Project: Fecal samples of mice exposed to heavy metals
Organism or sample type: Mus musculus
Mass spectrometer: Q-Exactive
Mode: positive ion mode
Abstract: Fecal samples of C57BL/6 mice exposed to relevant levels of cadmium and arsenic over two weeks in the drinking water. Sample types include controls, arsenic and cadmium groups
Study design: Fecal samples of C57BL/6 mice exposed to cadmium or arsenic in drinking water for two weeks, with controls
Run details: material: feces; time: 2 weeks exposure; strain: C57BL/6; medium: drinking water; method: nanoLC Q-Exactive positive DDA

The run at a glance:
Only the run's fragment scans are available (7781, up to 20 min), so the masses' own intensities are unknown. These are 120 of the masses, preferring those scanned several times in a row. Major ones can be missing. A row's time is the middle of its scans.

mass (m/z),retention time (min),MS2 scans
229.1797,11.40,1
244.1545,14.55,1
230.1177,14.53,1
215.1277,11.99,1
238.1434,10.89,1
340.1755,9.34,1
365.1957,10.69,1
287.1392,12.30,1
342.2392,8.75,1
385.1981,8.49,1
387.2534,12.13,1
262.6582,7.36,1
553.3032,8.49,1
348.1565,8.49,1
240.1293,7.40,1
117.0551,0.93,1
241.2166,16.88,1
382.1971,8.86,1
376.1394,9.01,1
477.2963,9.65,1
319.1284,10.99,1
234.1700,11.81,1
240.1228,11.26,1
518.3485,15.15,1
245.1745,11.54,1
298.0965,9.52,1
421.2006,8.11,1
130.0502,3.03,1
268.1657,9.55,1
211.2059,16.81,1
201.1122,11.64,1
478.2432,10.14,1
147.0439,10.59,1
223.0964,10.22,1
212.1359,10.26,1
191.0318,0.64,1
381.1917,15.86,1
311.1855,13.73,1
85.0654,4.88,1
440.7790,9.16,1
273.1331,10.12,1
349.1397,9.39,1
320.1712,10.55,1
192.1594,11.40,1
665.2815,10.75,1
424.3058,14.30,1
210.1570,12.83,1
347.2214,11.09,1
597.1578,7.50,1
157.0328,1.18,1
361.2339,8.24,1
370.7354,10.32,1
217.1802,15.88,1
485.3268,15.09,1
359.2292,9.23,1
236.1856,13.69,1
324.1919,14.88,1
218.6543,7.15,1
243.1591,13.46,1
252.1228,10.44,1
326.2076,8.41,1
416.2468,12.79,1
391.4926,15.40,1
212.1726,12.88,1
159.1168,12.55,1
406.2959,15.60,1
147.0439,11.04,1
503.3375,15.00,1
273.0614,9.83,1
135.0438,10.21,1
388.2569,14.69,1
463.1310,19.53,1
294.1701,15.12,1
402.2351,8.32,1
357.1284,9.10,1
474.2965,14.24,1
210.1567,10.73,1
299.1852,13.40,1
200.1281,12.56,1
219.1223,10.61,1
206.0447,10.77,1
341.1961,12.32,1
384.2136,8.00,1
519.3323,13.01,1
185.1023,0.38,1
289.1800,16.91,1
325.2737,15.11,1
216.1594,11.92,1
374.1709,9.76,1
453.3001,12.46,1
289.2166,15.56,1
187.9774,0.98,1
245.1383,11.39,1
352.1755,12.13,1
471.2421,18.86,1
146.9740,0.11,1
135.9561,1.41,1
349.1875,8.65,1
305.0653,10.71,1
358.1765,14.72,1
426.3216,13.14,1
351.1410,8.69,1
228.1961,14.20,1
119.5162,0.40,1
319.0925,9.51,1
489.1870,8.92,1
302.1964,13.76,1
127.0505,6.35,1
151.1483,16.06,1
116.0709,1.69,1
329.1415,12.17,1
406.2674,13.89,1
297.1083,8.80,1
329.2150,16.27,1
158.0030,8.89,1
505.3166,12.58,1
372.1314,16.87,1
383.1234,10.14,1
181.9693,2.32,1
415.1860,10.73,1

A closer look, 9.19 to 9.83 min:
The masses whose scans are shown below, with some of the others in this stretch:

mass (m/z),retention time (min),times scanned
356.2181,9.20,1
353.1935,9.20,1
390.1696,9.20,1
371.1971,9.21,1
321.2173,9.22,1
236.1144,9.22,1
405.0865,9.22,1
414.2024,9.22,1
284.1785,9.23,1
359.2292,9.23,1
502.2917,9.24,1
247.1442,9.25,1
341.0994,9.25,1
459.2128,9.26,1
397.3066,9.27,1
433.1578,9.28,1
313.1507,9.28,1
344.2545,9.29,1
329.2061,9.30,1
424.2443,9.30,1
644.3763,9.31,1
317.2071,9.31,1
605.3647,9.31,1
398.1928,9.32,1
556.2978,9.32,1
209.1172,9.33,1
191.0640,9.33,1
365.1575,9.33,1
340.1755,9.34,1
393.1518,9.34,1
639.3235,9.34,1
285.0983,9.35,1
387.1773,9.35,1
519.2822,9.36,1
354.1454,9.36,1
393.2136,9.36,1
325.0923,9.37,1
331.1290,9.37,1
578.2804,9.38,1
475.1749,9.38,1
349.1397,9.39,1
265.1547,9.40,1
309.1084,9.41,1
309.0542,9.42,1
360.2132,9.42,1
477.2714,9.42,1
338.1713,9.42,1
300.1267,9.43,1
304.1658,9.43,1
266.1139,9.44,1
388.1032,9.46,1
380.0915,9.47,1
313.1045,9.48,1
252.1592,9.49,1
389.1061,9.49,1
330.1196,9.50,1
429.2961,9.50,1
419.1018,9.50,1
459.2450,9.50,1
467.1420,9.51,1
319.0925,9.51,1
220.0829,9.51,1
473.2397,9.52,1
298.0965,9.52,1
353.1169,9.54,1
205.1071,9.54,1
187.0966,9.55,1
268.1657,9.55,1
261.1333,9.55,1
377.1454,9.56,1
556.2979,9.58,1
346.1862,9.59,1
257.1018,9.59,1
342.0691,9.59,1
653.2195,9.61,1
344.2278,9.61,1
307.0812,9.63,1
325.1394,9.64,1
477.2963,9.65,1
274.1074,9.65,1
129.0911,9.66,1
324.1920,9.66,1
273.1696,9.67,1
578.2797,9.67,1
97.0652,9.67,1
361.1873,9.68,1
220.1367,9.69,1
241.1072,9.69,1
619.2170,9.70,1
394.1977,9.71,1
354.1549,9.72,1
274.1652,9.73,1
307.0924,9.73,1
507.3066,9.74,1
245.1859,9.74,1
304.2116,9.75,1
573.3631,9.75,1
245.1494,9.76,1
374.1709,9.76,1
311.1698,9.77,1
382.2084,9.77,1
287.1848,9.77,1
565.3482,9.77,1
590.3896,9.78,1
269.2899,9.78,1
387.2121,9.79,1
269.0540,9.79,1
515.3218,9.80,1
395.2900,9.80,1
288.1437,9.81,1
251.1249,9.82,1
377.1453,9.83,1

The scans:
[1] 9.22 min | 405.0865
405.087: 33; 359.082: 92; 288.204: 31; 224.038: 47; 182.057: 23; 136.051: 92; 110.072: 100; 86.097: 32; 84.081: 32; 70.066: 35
Mass differences fit CH2O2 to 359.082. Fragments with one fitting formula: 86.097 C5H12N+, 84.081 C5H10N+, 70.066 C4H8N+. Tentative formulas, best first: C17H17N4O6S+, score 0.48. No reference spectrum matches.

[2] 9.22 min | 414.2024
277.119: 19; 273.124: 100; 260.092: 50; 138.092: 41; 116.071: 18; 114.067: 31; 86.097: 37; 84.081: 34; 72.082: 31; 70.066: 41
Tentative formulas, best first: C22H28N3O5+, score 0.51. If right, neutral C22H27N3O5, [M+H]+. If C22H28N3O5+: fragments: 277.119 C14H17N2O4+, 273.124 C15H17N2O3+, 260.092 C14H14NO4+, 138.092 C8H12NO+, 116.071 C5H10NO2+, 114.067 C4H8N3O+, 86.097 C5H12N+, 84.081 C5H10N+, 72.082 C4H10N+, 70.066 C4H8N+. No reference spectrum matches.

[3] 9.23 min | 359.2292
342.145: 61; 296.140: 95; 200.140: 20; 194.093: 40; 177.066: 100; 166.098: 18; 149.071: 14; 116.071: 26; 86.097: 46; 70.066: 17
Tentatively Asn-Leu-Ile, CCC(C)C(NC(=O)C(CC(C)C)NC(=O)C(N)CC(N)=O)C(=O)O or a related isomer (C16H30N4O5, [M+H]+). This scan alone may not settle the call.
Annotated peaks:
  200.140: C9H18N3O2+ loss of C7H13NO3
  194.093: C9H12N3O2+
  177.066: C9H9N2O2+
  166.098: C8H12N3O+ loss of C8H19NO4
  149.071: C8H9N2O+
  116.071: C5H10NO2+
  86.097: C5H12N+
  70.066: C4H8N+

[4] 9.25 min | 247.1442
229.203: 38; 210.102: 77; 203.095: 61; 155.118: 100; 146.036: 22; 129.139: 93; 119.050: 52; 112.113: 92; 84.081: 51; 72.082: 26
Best ion formula, uncertain: C14H19N2O2+. This scan alone may not settle the call.
Annotated peaks:
  203.095: C12H13NO2+•
  155.118: C8H15N2O+ loss of C6H4O
  146.036: C9H6O2+•
  119.050: C8H7O+ loss of C6H12N2O
  112.113: C7H14N+ loss of C7H5NO2
  84.081: C5H10N+ loss of C9H9NO2
  72.082: C4H10N+ loss of C10H9NO2

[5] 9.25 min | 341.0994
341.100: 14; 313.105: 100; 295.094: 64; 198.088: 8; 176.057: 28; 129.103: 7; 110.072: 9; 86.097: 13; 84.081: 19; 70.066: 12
Likely formula C15H12N6O4 ([M+H]+, ion C15H13N6O4+). Class: Pteridines and derivatives.
Annotated peaks:
  341.100: C15H13N6O4+ precursor
  313.105: C14H13N6O3+ loss of CO
  295.094: C14H11N6O2+ loss of CH2O2
  176.057: C7H6N5O+ loss of C8H7NO3
  110.072: C5H8N3+
Structure candidates for C15H12N6O4 [M+H]+, most likely first:
  Nc1nc2ncc(CN(C=O)c3ccc(C(=O)O)cc3)nc2c(=O)[nH]1 0.44
  Nc1nc2ncc(CNc3ccc(C(=O)C(=O)O)cc3)nc2c(=O)[nH]1 0.12
  Nc1nc2ncc(CNc3ccc(C(=O)OC=O)cc3)nc2c(=O)[nH]1 (in silico) 0.03
  not listed 0.41

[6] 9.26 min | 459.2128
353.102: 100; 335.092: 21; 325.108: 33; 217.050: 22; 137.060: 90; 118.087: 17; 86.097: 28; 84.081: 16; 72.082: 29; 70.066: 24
Fragments with one fitting formula: 118.087 C5H12NO2+, 86.097 C5H12N+, 84.081 C5H10N+, 72.082 C4H10N+, 70.066 C4H8N+. No confident formula. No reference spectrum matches.

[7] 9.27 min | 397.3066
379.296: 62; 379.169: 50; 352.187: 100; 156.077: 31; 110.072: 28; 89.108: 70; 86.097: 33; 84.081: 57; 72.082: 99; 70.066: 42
Likely formula C22H40N2O4 ([M+H]+, ion C22H41N2O4+).
Annotated peaks:
  379.296: C22H39N2O3+ loss of H2O
  89.108: C4H13N2+
  86.097: C5H12N+
  84.081: C5H10N+
  72.082: C4H10N+
  70.066: C4H8N+

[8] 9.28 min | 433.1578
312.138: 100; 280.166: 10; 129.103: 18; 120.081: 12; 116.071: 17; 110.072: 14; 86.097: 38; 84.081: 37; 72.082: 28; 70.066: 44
Best ion formula, uncertain: C19H26N2NaO8+. This ion alone may not settle the call.
Annotated peaks:
  129.103: C6H13N2O+
  120.081: C8H10N+
  116.071: C5H10NO2+
  86.097: C5H12N+
  84.081: C5H10N+
  72.082: C4H10N+
  70.066: C4H8N+

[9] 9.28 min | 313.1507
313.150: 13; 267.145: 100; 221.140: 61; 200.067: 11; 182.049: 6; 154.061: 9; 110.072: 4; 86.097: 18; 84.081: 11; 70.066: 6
Best ion formula, uncertain: C13H21N4O5+. Class: Carboxylic acids and derivatives.
Annotated peaks:
  313.150: C13H21N4O5+ precursor
  267.145: C12H19N4O3+ loss of CH2O2
  200.067: C7H10N3O4+ loss of C6H11NO
  154.061: C6H8N3O2+ loss of C7H13NO3
  110.072: C5H8N3+
  86.097: C5H12N+
  84.081: C5H10N+
  70.066: C4H8N+

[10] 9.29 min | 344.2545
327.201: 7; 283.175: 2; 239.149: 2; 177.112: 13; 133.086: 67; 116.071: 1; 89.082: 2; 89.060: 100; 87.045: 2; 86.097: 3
Likely formula C17H33N3O4 ([M+H]+, ion C17H34N3O4+). This scan alone may not settle the call.

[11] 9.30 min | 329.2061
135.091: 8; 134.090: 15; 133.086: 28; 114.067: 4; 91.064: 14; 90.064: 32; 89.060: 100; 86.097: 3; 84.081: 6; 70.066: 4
Fragments with one fitting formula: 89.060 C4H9O2+, 84.081 C5H10N+. No confident formula. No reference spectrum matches.

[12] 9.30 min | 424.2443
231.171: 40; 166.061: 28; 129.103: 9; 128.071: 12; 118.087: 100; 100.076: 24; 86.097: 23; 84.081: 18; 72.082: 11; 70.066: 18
Likely formula C21H33N3O6 ([M+H]+, ion C21H34N3O6+). Class: Carboxylic acids and derivatives.
Annotated peaks:
  231.171: C11H23N2O3+ loss of C10H11NO3
  166.061: C7H8N3O2+
  129.103: C6H13N2O+
  128.071: C6H10NO2+
  118.087: C5H12NO2+
  100.076: C5H10NO+
  86.097: C5H12N+
  84.081: C5H10N+
  72.082: C4H10N+
  70.066: C4H8N+

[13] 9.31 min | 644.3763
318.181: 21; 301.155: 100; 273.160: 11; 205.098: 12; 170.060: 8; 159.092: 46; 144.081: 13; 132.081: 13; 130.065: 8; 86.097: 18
Fragments with one fitting formula: 159.092 C10H11N2+, 144.081 C10H10N+, 132.081 C9H10N+, 130.065 C9H8N+, 86.097 C5H12N+. No confident formula. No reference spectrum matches.

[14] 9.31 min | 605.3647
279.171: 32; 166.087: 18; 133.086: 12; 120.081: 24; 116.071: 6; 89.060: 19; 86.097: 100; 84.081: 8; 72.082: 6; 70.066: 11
Fragments with one fitting formula: 120.081 C8H10N+, 116.071 C5H10NO2+, 89.060 C4H9O2+, 86.097 C5H12N+, 84.081 C5H10N+, 72.082 C4H10N+, 70.066 C4H8N+. No confident formula. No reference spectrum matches.

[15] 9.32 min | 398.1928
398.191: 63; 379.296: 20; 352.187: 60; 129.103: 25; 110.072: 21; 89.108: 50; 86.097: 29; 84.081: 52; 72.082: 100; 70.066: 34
Best ion formula, uncertain: C18H28N3O7+.
Annotated peaks:
  398.191: C18H28N3O7+ precursor
  352.187: C17H26N3O5+ loss of CH2O2
  129.103: C6H13N2O+
  110.072: C5H8N3+
  89.108: C4H13N2+
  86.097: C5H12N+
  84.081: C5H10N+
  72.082: C4H10N+
  70.066: C4H8N+

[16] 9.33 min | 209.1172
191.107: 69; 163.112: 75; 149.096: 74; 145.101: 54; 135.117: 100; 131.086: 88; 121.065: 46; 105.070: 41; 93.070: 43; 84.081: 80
Mass differences fit H2O to 191.107, CH2O2 to 163.112, C2H4O2 to 149.096, C2H2O3 to 135.117. Fragments with one fitting formula: 145.101 C11H13+, 135.117 C10H15+, 131.086 C10H11+, 105.070 C8H9+, 93.070 C7H9+, 84.081 C5H10N+. No confident formula. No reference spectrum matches.

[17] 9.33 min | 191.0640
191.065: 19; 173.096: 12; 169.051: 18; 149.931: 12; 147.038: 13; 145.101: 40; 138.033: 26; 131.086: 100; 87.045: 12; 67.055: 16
Fragments with one fitting formula: 131.086 C10H11+. No confident formula. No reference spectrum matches.

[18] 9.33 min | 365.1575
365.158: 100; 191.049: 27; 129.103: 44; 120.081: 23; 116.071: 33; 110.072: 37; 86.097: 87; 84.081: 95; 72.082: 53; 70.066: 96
Fragments with one fitting formula: 120.081 C8H10N+, 116.071 C5H10NO2+, 86.097 C5H12N+, 84.081 C5H10N+, 72.082 C4H10N+, 70.066 C4H8N+. No confident formula. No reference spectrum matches.

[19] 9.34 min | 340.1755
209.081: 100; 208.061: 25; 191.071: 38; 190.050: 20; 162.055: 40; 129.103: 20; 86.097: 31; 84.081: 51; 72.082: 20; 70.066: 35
Likely formula C17H25NO6 ([M+H]+, ion C17H26NO6+).
Annotated peaks:
  209.081: C11H13O4+ loss of C6H13NO2
  208.061: C10H10NO4+ loss of C7H16O2
  191.071: C11H11O3+ loss of C6H15NO3
  162.055: C9H8NO2+ loss of C8H18O4
  86.097: C5H12N+
  84.081: C5H10N+
  72.082: C4H10N+
  70.066: C4H8N+

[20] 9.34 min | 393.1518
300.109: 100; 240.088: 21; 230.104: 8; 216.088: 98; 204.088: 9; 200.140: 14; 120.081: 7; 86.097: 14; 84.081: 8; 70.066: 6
Tentatively COC(=O)NC(C(=O)OC)C(O)Cc1c(C)nc2n(C)c3nc[nH]c3c(=O)n12 (C16H20N6O6, [M+H]+).
Annotated peaks:
  300.109: C14H14N5O3+ loss of C2H7NO3
  120.081: C8H10N+
  86.097: C5H12N+
  84.081: C5H10N+
  70.066: C4H8N+
Structure candidates for C16H20N6O6 [M+H]+, most likely first:
  COC(=O)NC(C(=O)OC)C(O)Cc1c(C)nc2n(C)c3nc[nH]c3c(=O)n12 0.53
  not listed 0.47

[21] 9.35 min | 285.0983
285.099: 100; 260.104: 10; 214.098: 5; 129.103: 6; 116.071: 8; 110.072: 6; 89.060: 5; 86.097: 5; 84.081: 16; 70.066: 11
Fragments with one fitting formula: 116.071 C5H10NO2+, 89.060 C4H9O2+, 84.081 C5H10N+, 70.066 C4H8N+. No confident formula. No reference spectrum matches.

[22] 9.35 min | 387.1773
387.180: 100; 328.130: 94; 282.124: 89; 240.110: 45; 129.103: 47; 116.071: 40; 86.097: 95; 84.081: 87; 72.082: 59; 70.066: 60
Fragments with one fitting formula: 116.071 C5H10NO2+, 86.097 C5H12N+, 84.081 C5H10N+, 72.082 C4H10N+, 70.066 C4H8N+. No confident formula. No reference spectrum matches.

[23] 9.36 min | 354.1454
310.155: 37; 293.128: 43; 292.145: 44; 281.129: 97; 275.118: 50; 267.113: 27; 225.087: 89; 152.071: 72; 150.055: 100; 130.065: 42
Likely formula C19H19N3O4 ([M+H]+, ion C19H20N3O4+).
Annotated peaks:
  310.155: C18H20N3O2+ loss of CO2
  293.128: C18H17N2O2+ loss of CH3NO2
  292.145: C18H18N3O+ loss of CH2O3
  281.129: C17H17N2O2+ loss of C2H3NO2
  275.118: C18H15N2O+ loss of CH5NO3
  267.113: C16H15N2O2+ loss of C3H5NO2
  225.087: C10H13N2O4+ loss of C9H7N
  152.071: C8H10NO2+
  150.055: C8H8NO2+
  130.065: C9H8N+
Structure candidates for C19H19N3O4 [M+H]+, most likely first:
  Cc1ncc(CO)c(C2NC(C(=O)O)Cc3c2[nH]c2ccccc32)c1O 0.46
  Cc1ncc(CO)c(C=NC(Cc2c[nH]c3ccccc23)C(=O)O)c1O 0.09
  O=C(O)C1=CC(=CC=NC(Cc2c[nH]c3ccccc23)C(=O)O)CCN1 0.03
  not listed 0.42

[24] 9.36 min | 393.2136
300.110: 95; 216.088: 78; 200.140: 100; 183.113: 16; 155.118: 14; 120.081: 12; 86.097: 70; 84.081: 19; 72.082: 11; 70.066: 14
Tentatively Leu-Asn-Phe, CC(C)CC(N)C(=O)NC(CC(N)=O)C(=O)NC(Cc1ccccc1)C(=O)O or a related isomer (C19H28N4O5, [M+H]+). Class: Polypeptides.
Annotated peaks:
  216.088: C9H14NO5+ loss of C10H15N3
  200.140: C9H18N3O2+ loss of C10H11NO3
  183.113: C9H15N2O2+
  155.118: C8H15N2O+
  120.081: C8H10N+
  86.097: C5H12N+
  84.081: C5H10N+
  72.082: C4H10N+
  70.066: C4H8N+

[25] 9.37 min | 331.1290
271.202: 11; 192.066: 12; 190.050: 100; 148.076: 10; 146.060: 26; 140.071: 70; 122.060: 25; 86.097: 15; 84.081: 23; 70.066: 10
Best ion formula, uncertain: C12H24N2NaO5S+. This ion alone may not settle the call.
Annotated peaks:
  148.076: C9H10NO+
  146.060: C9H8NO+
  140.071: C7H10NO2+
  122.060: C7H8NO+
  86.097: C5H12N+
  84.081: C5H10N+
  70.066: C4H8N+

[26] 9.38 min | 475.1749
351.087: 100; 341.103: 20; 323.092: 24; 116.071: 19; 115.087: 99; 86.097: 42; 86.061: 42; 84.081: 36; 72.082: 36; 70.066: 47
Fragments with one fitting formula: 116.071 C5H10NO2+, 115.087 C5H11N2O+, 86.097 C5H12N+, 86.061 C4H8NO+, 84.081 C5H10N+, 72.082 C4H10N+, 70.066 C4H8N+. Tentative formulas, best first: C19H28N6NaO5S+, score 0.42; C20H31N2O9S+, score 0.22. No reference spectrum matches.

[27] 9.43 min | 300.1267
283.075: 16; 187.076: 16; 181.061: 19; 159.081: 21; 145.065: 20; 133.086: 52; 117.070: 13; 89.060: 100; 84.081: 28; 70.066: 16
Best ion formula, uncertain: C14H22NO4S+.
Annotated peaks:
  187.076: C12H11O2+
  159.081: C11H11O+
  145.065: C10H9O+
  117.070: C9H9+ loss of C5H13NO4S
  84.081: C5H10N+
  70.066: C4H8N+

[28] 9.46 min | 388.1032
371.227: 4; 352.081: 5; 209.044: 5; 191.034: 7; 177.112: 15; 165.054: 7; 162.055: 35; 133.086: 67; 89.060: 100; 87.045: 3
Best ion formula, uncertain: C19H18NO8+.
Annotated peaks:
  352.081: C19H14NO6+ loss of 2 H2O
  209.044: C10H9O5+ loss of C9H9NO3
  191.034: C10H7O4+ loss of C9H11NO4
  165.054: C9H9O3+
  162.055: C9H8NO2+
  89.060: C4H9O2+

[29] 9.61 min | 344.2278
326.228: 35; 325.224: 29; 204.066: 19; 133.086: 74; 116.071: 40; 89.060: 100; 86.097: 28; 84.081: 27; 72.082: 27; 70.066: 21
Best ion formula, uncertain: C14H34NO8+.
Annotated peaks:
  133.086: C6H13O3+
  89.060: C4H9O2+

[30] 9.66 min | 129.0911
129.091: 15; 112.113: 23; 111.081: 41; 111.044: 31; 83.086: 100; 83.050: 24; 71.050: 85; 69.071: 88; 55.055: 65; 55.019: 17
Likely formula C7H12O2 ([M+H]+, ion C7H13O2+).
Annotated peaks:
  129.091: C7H13O2+ precursor
  111.081: C7H11O+ loss of H2O
  83.086: C6H11+ loss of CH2O2
  83.050: C5H7O+ loss of C2H6O
  71.050: C4H7O+ loss of C3H6O
  69.071: C5H9+ loss of C2H4O2
  55.055: C4H7+ loss of C3H6O2
  55.019: C3H3O+ loss of C4H10O

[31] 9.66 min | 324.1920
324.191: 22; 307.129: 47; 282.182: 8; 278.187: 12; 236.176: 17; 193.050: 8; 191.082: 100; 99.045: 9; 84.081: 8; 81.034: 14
Likely formula C16H25N3O4 ([M+H]+, ion C16H26N3O4+).
Annotated peaks:
  324.191: C16H26N3O4+ precursor
  282.182: C14H24N3O3+ loss of C2H2O
  278.187: C15H24N3O2+ loss of CH2O2
  236.176: C13H22N3O+ loss of C3H4O3
  193.050: C10H9O4+ loss of C6H17N3
  191.082: C10H11N2O2+ loss of C6H15NO2
  99.045: C5H7O2+
  84.081: C5H10N+
  81.034: C5H5O+

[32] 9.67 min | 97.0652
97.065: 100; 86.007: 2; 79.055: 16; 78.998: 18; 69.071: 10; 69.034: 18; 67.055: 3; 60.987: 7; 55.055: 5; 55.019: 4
Composition C6H9O+; not identified further.
Annotated peaks:
  97.065: C6H9O+ precursor
  79.055: C6H7+ loss of H2O
  69.071: C5H9+ loss of CO
  69.034: C4H5O+ loss of C2H4
  67.055: C5H7+ loss of CH2O
  55.055: C4H7+ loss of C2H2O
  55.019: C3H3O+ loss of C3H6
Structure candidates, most likely first:
  2-cyclohexen-1-one, O=C1C=CCCC1 as [M+H]+ 0.10
  5-hexenoic acid, C=CCCCC(=O)O as [M+H-H2O]+ 0.03
  not listed 0.87

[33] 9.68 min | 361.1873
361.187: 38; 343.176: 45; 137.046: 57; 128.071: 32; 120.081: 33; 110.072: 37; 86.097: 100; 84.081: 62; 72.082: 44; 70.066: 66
Best ion formula, uncertain: C18H25N4O4+.
Annotated peaks:
  361.187: C18H25N4O4+ precursor
  343.176: C18H23N4O3+ loss of H2O
  137.046: C5H5N4O+
  128.071: C6H10NO2+
  120.081: C8H10N+
  110.072: C5H8N3+
  86.097: C5H12N+
  84.081: C5H10N+
  72.082: C4H10N+
  70.066: C4H8N+

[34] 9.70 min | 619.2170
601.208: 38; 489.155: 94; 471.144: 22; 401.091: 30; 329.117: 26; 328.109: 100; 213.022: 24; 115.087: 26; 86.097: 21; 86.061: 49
Mass differences fit H2O to 601.208. Fragments with one fitting formula: 115.087 C5H11N2O+, 86.097 C5H12N+, 86.061 C4H8NO+. No confident formula. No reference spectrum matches.

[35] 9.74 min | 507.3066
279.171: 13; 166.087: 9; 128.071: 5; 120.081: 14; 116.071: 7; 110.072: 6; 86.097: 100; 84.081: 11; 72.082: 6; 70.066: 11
Fragments with one fitting formula: 120.081 C8H10N+, 116.071 C5H10NO2+, 86.097 C5H12N+, 84.081 C5H10N+, 72.082 C4H10N+, 70.066 C4H8N+. No confident formula. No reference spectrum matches.

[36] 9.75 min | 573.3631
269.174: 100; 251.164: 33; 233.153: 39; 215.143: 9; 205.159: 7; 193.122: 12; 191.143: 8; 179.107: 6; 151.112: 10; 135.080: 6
Composition C30H53O10+; not identified further.

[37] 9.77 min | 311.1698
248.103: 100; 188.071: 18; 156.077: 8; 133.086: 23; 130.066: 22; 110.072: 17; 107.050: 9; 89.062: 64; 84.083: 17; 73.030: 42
Fragments with one fitting formula: 156.077 C6H10N3O2+, 107.050 C7H7O+. No confident formula. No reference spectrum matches.

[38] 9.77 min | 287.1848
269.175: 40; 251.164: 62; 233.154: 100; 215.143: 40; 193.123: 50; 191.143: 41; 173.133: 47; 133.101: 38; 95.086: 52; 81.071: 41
Likely formula C15H26O5 ([M+H]+, ion C15H27O5+).
Annotated peaks:
  269.175: C15H25O4+ loss of H2O
  251.164: C15H23O3+ loss of 2 H2O
  233.154: C15H21O2+ loss of 3 H2O
  215.143: C15H19O+
  193.123: C12H17O2+
  191.143: C13H19O+
  173.133: C13H17+
  133.101: C10H13+
  95.086: C7H11+ loss of C8H16O5
  81.071: C6H9+

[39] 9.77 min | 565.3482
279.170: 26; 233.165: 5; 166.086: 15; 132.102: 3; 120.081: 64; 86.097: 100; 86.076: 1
Fragments with one fitting formula: 120.081 C8H10N+, 86.097 C5H12N+. Tentative formulas, best first: C30H49N2O8+, score 0.38. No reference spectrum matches.

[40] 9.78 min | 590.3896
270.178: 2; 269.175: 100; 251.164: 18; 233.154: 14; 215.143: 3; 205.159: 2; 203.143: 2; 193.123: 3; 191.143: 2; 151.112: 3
Best ion formula, uncertain: C30H56NO10+. This ion alone may not settle the call.
Annotated peaks:
  269.175: C15H25O4+
  251.164: C15H23O3+
  233.154: C15H21O2+

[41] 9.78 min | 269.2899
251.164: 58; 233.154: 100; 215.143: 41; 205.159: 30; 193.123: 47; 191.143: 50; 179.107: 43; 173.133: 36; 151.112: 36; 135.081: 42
No confident formula. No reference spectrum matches.

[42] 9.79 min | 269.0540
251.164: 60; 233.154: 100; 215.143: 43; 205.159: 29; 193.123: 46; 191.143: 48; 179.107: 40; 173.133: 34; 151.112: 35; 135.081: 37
No confident formula. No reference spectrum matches.

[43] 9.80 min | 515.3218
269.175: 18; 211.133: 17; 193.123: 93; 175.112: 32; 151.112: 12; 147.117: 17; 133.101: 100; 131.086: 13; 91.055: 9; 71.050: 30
Tentative formulas, best first: C27H47O9+, score 0.80. If right, neutral C27H46O9, [M+H]+. If C27H47O9+: peaks explained: 269.175 C15H25O4+, 211.133 C12H19O3+, 193.123 C12H17O2+, 175.112 C12H15O+, 151.112 C10H15O+, 147.117 C11H15+, 133.101 C10H13+, 131.086 C10H11+, 91.055 C7H7+, 71.050 C4H7O+. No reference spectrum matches.

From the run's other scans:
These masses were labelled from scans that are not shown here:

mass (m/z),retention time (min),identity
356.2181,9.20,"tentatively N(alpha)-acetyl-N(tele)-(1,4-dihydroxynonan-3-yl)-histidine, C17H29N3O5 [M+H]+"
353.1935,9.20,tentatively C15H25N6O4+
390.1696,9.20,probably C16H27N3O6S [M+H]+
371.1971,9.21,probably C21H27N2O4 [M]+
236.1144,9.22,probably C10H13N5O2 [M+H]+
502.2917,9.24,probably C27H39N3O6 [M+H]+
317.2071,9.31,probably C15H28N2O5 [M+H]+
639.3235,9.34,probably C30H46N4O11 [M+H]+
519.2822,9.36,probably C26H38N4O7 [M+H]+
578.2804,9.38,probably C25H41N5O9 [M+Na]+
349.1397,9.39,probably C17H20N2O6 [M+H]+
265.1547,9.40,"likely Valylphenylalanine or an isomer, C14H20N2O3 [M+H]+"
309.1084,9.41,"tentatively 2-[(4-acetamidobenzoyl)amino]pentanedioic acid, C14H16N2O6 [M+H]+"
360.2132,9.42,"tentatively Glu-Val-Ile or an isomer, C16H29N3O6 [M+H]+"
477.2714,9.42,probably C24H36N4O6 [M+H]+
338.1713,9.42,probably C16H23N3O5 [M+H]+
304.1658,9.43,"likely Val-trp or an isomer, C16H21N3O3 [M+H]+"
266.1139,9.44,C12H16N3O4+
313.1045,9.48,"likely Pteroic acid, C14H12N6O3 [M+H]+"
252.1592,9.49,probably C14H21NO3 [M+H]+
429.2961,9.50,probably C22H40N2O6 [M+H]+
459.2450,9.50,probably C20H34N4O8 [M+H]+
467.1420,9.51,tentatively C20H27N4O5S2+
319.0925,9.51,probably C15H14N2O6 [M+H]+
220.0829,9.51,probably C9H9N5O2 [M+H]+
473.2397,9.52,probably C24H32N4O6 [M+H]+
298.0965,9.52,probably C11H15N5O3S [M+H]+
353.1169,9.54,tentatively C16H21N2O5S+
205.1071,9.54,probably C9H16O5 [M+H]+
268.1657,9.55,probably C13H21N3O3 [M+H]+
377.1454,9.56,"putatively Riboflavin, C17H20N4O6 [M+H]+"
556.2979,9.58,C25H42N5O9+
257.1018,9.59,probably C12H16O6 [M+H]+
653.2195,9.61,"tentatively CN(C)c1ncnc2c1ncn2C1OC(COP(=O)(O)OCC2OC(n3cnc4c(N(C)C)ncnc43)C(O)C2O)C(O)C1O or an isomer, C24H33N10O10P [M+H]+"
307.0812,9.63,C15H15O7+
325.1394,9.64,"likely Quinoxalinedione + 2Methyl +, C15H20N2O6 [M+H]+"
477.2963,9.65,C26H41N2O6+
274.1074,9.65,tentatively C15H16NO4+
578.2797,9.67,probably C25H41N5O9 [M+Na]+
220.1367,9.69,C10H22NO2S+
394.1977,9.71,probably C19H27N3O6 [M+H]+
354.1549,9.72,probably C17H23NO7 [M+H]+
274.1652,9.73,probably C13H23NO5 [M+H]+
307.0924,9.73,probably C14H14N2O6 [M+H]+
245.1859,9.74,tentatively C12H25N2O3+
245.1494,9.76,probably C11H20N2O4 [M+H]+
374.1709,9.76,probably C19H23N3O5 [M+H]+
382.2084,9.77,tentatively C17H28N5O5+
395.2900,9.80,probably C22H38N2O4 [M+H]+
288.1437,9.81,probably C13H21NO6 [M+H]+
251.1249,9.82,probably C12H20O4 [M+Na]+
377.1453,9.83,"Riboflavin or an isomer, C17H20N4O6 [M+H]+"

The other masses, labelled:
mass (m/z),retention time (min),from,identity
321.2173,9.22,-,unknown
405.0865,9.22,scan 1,unknown
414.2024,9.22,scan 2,unknown
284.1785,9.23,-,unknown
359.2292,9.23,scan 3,"tentatively Asn-Leu-Ile or an isomer, C16H30N4O5 [M+H]+"
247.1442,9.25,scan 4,tentatively C14H19N2O2+
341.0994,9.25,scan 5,probably C15H12N6O4 [M+H]+
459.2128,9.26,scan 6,unknown
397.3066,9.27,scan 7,probably C22H40N2O4 [M+H]+
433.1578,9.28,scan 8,tentatively C19H26N2NaO8+
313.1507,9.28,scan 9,tentatively C13H21N4O5+
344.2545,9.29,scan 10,probably C17H33N3O4 [M+H]+
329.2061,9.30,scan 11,unknown
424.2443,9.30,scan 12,probably C21H33N3O6 [M+H]+
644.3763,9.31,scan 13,unknown
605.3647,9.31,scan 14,unknown
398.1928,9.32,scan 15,tentatively C18H28N3O7+
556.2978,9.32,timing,probably [M+H]+ of the molecule that gives 578.2804 (C25H41N5O9)
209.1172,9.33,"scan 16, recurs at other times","unknown (perhaps background, or a peak's tail)"
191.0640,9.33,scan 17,unknown
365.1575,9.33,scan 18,unknown
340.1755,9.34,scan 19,probably C17H25NO6 [M+H]+
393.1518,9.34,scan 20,"tentatively COC(=O)NC(C(=O)OC)C(O)Cc1c(C)nc2n(C)c3nc[nH]c3c(=O)n12, C16H20N6O6 [M+H]+"
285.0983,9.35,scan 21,unknown
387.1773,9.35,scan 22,unknown
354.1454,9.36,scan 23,probably C19H19N3O4 [M+H]+
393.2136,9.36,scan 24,"tentatively Leu-Asn-Phe or an isomer, C19H28N4O5 [M+H]+"
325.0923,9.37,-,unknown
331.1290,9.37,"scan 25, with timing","tentatively C12H24N2NaO5S+, though it may just be [M+H-H2O]+ of the molecule that gives 349.1397 (C17H20N2O6)"
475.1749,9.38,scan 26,unknown
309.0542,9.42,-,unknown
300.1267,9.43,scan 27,tentatively C14H22NO4S+
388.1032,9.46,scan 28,tentatively C19H18NO8+
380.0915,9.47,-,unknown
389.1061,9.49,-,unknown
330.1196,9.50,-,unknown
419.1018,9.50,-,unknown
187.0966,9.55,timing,probably [M+H-H2O]+ of the molecule that gives 205.1071 (C9H16O5)
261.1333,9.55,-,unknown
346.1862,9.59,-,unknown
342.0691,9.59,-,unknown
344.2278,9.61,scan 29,tentatively C14H34NO8+
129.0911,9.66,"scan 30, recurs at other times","probably C7H12O2 [M+H]+ (perhaps background, or a peak's tail)"
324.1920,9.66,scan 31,probably C16H25N3O4 [M+H]+
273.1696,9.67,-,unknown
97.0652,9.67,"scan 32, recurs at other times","C6H9O+ (perhaps background, or a peak's tail)"
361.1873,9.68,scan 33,tentatively C18H25N4O4+
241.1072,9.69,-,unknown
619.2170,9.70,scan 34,unknown
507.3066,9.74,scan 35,unknown
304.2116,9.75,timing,probably [M+NH4]+ of the molecule that gives 287.1848 (C15H26O5)
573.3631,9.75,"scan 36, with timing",probably [2M+H]+ of the molecule that gives 287.1848 (C15H26O5)
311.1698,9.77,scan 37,unknown
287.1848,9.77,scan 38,probably C15H26O5 [M+H]+
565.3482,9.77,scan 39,unknown
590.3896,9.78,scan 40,tentatively C30H56NO10+
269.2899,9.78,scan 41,unknown
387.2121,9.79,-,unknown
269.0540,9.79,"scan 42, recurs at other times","unknown (perhaps background, or a peak's tail)"
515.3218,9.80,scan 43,unknown

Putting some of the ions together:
- At 9.38 min, 2 masses probably come from one molecule, C25H41N5O9: 578.2804 [M+Na]+ and 556.2978 [M+H]+.
- At 9.54 min, 2 masses probably come from one molecule, C9H16O5: 205.1071 [M+H]+ and 187.0966 [M+H-H2O]+.
- At 9.77 min, 3 masses probably come from one molecule, C15H26O5: 287.1848 [M+H]+, 304.2116 [M+NH4]+ and 573.3631 [2M+H]+.